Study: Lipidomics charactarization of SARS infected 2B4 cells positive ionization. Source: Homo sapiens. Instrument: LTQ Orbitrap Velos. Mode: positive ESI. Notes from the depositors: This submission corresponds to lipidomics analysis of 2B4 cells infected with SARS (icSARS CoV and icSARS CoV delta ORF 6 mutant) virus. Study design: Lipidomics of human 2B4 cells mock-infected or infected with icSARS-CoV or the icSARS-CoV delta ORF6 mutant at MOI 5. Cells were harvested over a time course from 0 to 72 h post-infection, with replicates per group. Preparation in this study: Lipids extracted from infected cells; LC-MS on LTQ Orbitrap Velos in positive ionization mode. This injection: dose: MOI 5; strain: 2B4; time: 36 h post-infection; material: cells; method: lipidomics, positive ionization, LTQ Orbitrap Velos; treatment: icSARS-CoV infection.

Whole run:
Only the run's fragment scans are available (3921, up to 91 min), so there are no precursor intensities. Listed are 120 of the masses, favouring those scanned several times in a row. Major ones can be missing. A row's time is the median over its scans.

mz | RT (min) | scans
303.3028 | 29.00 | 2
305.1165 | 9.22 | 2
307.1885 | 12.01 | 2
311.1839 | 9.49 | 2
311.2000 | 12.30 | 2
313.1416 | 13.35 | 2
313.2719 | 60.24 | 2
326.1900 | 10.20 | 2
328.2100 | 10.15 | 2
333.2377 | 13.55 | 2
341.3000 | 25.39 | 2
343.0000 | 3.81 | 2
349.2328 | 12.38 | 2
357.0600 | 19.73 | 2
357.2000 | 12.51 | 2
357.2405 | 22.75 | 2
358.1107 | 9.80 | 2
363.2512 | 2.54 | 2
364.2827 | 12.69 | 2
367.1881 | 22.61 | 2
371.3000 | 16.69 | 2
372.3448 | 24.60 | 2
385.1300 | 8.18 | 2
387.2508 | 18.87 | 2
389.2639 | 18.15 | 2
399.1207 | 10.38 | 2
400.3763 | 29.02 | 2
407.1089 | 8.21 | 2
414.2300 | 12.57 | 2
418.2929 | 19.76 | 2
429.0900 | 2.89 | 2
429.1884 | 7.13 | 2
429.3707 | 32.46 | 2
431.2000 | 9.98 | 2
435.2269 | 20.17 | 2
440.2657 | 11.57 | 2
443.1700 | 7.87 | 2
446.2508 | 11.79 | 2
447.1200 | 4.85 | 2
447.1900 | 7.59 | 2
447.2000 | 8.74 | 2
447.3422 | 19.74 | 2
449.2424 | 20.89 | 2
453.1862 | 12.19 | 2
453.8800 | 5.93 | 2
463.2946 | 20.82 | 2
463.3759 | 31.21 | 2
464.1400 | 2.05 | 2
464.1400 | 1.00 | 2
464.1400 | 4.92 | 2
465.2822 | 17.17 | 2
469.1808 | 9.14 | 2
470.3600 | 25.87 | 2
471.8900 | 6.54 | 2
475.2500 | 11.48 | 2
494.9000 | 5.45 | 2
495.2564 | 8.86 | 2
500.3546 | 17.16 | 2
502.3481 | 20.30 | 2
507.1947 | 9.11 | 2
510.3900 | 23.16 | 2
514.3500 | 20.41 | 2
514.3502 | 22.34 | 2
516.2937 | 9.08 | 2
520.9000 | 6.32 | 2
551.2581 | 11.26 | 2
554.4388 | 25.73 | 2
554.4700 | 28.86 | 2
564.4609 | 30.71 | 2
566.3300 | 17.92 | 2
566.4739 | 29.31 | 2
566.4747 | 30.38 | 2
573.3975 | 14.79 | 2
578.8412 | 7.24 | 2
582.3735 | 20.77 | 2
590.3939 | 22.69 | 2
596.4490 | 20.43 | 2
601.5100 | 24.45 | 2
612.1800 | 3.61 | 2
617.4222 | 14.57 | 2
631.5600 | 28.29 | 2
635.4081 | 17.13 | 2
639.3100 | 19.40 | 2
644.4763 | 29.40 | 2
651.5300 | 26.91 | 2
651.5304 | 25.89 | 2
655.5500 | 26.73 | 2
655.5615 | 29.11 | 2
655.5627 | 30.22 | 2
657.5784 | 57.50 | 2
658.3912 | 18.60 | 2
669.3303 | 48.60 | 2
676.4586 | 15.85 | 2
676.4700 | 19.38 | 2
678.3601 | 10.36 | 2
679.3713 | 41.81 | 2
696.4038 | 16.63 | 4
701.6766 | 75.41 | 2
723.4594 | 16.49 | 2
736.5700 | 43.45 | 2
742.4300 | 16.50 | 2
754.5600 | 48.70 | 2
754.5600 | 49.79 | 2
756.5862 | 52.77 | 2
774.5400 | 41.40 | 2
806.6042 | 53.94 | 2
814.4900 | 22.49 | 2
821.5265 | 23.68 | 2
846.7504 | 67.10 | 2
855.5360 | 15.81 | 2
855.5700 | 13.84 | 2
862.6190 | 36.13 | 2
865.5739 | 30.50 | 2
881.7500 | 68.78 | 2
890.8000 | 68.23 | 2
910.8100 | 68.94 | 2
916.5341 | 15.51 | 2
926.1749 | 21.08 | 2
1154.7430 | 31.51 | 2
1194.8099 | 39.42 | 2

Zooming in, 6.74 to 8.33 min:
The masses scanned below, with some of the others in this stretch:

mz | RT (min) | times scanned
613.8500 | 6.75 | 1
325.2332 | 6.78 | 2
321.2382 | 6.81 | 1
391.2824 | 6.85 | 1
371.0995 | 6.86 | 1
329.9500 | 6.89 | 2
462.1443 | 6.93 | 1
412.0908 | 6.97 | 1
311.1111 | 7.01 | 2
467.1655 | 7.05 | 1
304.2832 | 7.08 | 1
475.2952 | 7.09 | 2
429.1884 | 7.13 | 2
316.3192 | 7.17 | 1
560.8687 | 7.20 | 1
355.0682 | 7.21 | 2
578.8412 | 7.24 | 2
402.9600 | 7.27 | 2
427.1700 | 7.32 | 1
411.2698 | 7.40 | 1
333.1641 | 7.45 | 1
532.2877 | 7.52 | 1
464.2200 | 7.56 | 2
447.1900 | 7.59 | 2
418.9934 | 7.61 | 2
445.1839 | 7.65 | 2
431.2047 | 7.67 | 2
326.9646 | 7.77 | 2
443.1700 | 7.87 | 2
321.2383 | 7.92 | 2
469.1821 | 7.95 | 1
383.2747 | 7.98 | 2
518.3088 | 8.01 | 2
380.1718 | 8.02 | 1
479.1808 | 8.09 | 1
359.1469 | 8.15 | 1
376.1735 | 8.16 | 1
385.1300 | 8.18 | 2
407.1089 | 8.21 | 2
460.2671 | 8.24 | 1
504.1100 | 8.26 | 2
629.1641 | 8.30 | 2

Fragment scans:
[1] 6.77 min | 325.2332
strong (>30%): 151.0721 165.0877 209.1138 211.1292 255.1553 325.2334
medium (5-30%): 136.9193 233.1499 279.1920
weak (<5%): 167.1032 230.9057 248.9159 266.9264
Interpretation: Formula candidates: C17H34NaO4+, score 0.26.

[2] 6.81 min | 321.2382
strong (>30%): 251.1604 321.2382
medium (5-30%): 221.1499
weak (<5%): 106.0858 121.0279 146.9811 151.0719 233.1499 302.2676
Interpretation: Tentative composition C18H34NaO3+. This scan alone may not settle the call. (p = 0.81).
Assigned peaks:
- 321.2382 C18H34NaO3+ (precursor)
- 251.1604 C13H24NaO3+ loss of C5H10
- 221.1499 C12H22NaO2+
- 151.0719 C7H12NaO2+

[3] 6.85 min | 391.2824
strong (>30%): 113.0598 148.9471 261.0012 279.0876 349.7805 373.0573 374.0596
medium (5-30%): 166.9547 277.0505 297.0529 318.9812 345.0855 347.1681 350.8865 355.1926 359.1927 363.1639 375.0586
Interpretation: Tentative composition C24H39O4+. Some main peaks are unassigned, so the spectrum may be mixed.

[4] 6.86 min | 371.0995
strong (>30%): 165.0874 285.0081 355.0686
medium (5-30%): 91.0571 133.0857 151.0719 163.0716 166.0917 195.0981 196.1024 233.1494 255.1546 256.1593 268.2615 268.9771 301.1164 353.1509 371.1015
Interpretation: Low-mass fragments fit 133.0857 C6H13O3+.

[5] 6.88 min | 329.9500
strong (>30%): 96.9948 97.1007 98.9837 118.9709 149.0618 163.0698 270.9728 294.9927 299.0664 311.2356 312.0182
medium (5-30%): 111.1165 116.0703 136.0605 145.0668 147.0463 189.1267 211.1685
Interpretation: Low-mass fragments fit 116.0703 C5H10NO2+, 111.1165 C8H15+, 97.1007 C7H13+.

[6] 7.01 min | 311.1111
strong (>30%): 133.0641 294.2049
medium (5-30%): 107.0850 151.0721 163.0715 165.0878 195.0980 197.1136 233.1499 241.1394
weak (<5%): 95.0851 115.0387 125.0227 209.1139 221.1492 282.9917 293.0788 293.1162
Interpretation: Tentative composition C16H15N4O3+. This scan alone may not settle the call. (p = 0.69).
Assigned peaks:
- 133.0641 C9H9O+
- 125.0227 C6H5O3+
- 107.0850 C8H11+

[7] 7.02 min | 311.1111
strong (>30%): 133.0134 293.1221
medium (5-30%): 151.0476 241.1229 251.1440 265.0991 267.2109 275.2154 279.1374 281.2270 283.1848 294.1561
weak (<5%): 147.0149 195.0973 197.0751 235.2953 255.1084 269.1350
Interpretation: Tentative composition C16H15N4O3+. This scan alone may not settle the call. Some main peaks are unassigned, so the spectrum may be mixed.

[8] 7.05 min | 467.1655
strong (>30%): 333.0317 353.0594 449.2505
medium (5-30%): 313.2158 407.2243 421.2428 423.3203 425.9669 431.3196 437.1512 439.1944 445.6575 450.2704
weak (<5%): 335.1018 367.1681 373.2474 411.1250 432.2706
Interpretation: Tentative composition C24H28NaO8+. Some main peaks are unassigned, so the spectrum may be mixed.

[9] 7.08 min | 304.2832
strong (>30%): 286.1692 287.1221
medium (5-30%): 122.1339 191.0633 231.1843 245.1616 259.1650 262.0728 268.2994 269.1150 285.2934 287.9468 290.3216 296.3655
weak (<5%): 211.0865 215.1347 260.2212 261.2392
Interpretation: Composition C17H38NO3+; not identified further. This scan alone may not settle the call. Some main peaks are unassigned, so the spectrum may be mixed.

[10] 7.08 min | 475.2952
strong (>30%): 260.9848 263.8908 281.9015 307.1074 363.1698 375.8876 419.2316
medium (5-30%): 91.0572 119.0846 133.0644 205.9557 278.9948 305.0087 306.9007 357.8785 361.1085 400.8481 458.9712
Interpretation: Likely formula C28H43O4P ([M+H]+, ion C28H44O4P+).

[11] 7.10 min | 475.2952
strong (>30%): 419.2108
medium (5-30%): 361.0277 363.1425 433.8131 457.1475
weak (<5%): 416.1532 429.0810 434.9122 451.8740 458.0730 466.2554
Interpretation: Tentative composition C28H44O4P+. This scan alone may not settle the call. Some main peaks are unassigned, so the spectrum may be mixed.

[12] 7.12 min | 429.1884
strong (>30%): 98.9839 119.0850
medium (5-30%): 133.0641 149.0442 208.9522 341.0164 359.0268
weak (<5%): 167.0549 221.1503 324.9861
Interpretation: Reads as metal adduct ion. (p = 0.97)

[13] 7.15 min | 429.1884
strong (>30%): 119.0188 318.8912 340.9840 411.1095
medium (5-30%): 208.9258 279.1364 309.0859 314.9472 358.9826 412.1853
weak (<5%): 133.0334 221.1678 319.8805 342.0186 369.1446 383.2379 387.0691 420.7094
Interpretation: Reads as metal adduct ion. This scan alone may not settle the call. (p = 0.95)

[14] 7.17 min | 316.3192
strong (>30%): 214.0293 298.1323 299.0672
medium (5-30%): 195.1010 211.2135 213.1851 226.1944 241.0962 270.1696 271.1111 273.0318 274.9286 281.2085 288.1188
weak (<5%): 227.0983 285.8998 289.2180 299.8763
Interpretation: Tentative composition C19H42NO2+. Some main peaks are unassigned, so the spectrum may be mixed.

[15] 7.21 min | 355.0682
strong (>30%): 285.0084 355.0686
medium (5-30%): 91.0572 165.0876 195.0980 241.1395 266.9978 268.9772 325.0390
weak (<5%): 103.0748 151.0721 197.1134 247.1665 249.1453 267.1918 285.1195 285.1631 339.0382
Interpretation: Reads as siloxane background ion. (p = 0.95)

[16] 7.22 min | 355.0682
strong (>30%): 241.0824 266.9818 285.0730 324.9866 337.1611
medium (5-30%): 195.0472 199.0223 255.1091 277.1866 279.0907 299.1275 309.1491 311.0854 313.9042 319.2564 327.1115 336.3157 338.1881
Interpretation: Reads as siloxane background ion. This scan alone may not settle the call. (p = 0.93)

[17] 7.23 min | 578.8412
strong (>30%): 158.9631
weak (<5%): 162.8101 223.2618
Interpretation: Reads as inorganic or metal-containing ion. (p = 0.65)

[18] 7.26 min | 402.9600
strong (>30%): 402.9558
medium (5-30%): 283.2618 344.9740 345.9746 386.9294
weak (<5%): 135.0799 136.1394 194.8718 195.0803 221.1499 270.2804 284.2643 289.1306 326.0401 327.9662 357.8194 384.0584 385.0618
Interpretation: Reads as inorganic or metal-containing ion. This scan alone may not settle the call. (p = 0.76)

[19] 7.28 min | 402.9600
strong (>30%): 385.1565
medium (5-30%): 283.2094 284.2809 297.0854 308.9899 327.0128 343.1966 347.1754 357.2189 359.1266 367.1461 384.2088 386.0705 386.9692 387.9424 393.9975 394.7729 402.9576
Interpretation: Reads as inorganic or metal-containing ion. This scan alone may not settle the call. (p = 0.67)

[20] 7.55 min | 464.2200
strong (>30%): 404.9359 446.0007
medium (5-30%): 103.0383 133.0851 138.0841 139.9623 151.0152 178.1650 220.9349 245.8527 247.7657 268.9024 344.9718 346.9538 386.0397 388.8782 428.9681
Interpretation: Low-mass fragments fit 133.0851 C6H13O3+, 103.0383 C4H7O3+. Possible markers: 133.0851 (polyethylene glycol unit).

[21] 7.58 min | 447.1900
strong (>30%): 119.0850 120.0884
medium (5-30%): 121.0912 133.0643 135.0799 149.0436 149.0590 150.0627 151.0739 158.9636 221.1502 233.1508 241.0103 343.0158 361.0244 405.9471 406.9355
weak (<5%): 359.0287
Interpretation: Low-mass fragments fit 135.0799 C9H11O+, 119.0850 C9H11+.

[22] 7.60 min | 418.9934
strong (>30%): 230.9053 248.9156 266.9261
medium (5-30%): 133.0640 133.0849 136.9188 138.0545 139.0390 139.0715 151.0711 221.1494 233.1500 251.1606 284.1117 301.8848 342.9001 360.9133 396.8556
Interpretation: Reads as inorganic or metal-containing ion. (p = 0.80)

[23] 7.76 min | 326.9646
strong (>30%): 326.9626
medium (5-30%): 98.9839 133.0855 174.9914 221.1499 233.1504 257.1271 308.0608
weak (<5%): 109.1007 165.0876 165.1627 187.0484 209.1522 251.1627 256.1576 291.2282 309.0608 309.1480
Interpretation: Low-mass fragments fit 109.1007 C8H13+.

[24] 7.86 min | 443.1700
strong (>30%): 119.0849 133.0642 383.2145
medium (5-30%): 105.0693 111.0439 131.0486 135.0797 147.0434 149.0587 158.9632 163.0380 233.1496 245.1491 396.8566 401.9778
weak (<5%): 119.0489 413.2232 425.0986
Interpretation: Low-mass fragments fit 135.0797 C9H11O+, 119.0849 C9H11+, 111.0439 C6H7O2+, 105.0693 C8H9+.

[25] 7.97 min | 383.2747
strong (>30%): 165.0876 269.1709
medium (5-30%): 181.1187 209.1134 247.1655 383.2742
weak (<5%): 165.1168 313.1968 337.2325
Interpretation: Formula candidates: C20H40NaO5+, score 0.20.

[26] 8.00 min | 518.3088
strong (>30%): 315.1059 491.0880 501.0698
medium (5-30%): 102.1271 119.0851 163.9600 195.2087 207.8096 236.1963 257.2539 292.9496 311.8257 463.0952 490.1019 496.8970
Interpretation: Low-mass fragments fit 119.0851 C9H11+, 102.1271 C6H16N+.

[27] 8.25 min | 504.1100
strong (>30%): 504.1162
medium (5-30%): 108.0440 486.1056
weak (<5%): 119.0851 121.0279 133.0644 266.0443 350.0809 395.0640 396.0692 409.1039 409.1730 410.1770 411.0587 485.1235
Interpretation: Low-mass fragments fit 119.0851 C9H11+, 108.0440 C6H6NO+.

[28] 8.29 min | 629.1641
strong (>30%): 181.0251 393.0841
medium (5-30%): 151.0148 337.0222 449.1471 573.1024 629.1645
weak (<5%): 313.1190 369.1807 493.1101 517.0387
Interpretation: Formula candidates: C25H34NaO17+, score 0.51; C20H38O20P+, score 0.47. If right, neutral C25H34O17, [M+Na]+. If C25H34NaO17+: fragment formulas: 573.1024 C21H26NaO17+, 449.1471 C15H29O15+, 393.0841 C11H21O15+, 181.0251 C10H6NaO2+. Neutral losses: C4H8 to 573.1024.

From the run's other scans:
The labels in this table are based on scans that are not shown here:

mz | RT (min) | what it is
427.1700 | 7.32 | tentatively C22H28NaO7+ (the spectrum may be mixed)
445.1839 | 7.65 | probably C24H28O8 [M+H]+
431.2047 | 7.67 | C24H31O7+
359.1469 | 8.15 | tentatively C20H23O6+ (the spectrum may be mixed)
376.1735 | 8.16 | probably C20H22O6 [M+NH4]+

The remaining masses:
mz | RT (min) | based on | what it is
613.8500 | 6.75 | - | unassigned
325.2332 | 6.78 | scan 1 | unassigned
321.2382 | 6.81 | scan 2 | tentatively C18H34NaO3+
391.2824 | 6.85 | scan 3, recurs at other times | tentatively C24H39O4+ (the spectrum may be mixed) (perhaps background, or a peak's tail)
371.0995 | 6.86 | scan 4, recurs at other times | unassigned (perhaps background, or a peak's tail)
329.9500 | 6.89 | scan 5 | unassigned
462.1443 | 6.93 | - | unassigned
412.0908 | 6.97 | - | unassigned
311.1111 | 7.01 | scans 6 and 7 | tentatively C16H15N4O3+
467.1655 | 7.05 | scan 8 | tentatively C24H28NaO8+ (the spectrum may be mixed)
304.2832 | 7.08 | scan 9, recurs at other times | probably C17H38NO3+ (the spectrum may be mixed) (perhaps background, or a peak's tail)
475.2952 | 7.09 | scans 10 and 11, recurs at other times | probably C28H43O4P [M+H]+ (perhaps background, or a peak's tail)
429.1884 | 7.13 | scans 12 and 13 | probably a metal adduct ion
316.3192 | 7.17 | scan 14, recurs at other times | tentatively C19H42NO2+ (the spectrum may be mixed) (perhaps background, or a peak's tail)
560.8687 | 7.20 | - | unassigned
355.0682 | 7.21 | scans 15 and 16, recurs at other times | probably a siloxane background ion (perhaps background, or a peak's tail)
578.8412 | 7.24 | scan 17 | probably an inorganic or metal-containing ion
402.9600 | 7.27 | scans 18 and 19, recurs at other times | probably an inorganic or metal-containing ion (perhaps background, or a peak's tail)
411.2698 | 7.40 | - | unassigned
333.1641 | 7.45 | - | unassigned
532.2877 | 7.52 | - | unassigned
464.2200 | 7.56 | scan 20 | unassigned
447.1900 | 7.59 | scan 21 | unassigned
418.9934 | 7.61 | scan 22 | probably an inorganic or metal-containing ion
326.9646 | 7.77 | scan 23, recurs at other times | unassigned (perhaps background, or a peak's tail)
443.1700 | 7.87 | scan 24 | unassigned
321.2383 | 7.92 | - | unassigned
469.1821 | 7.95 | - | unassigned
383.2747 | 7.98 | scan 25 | unassigned
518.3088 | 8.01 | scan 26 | unassigned
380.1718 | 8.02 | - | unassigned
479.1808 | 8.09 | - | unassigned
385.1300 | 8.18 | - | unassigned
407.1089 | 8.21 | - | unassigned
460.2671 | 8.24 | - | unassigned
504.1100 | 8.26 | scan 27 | unassigned
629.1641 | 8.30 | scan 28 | unassigned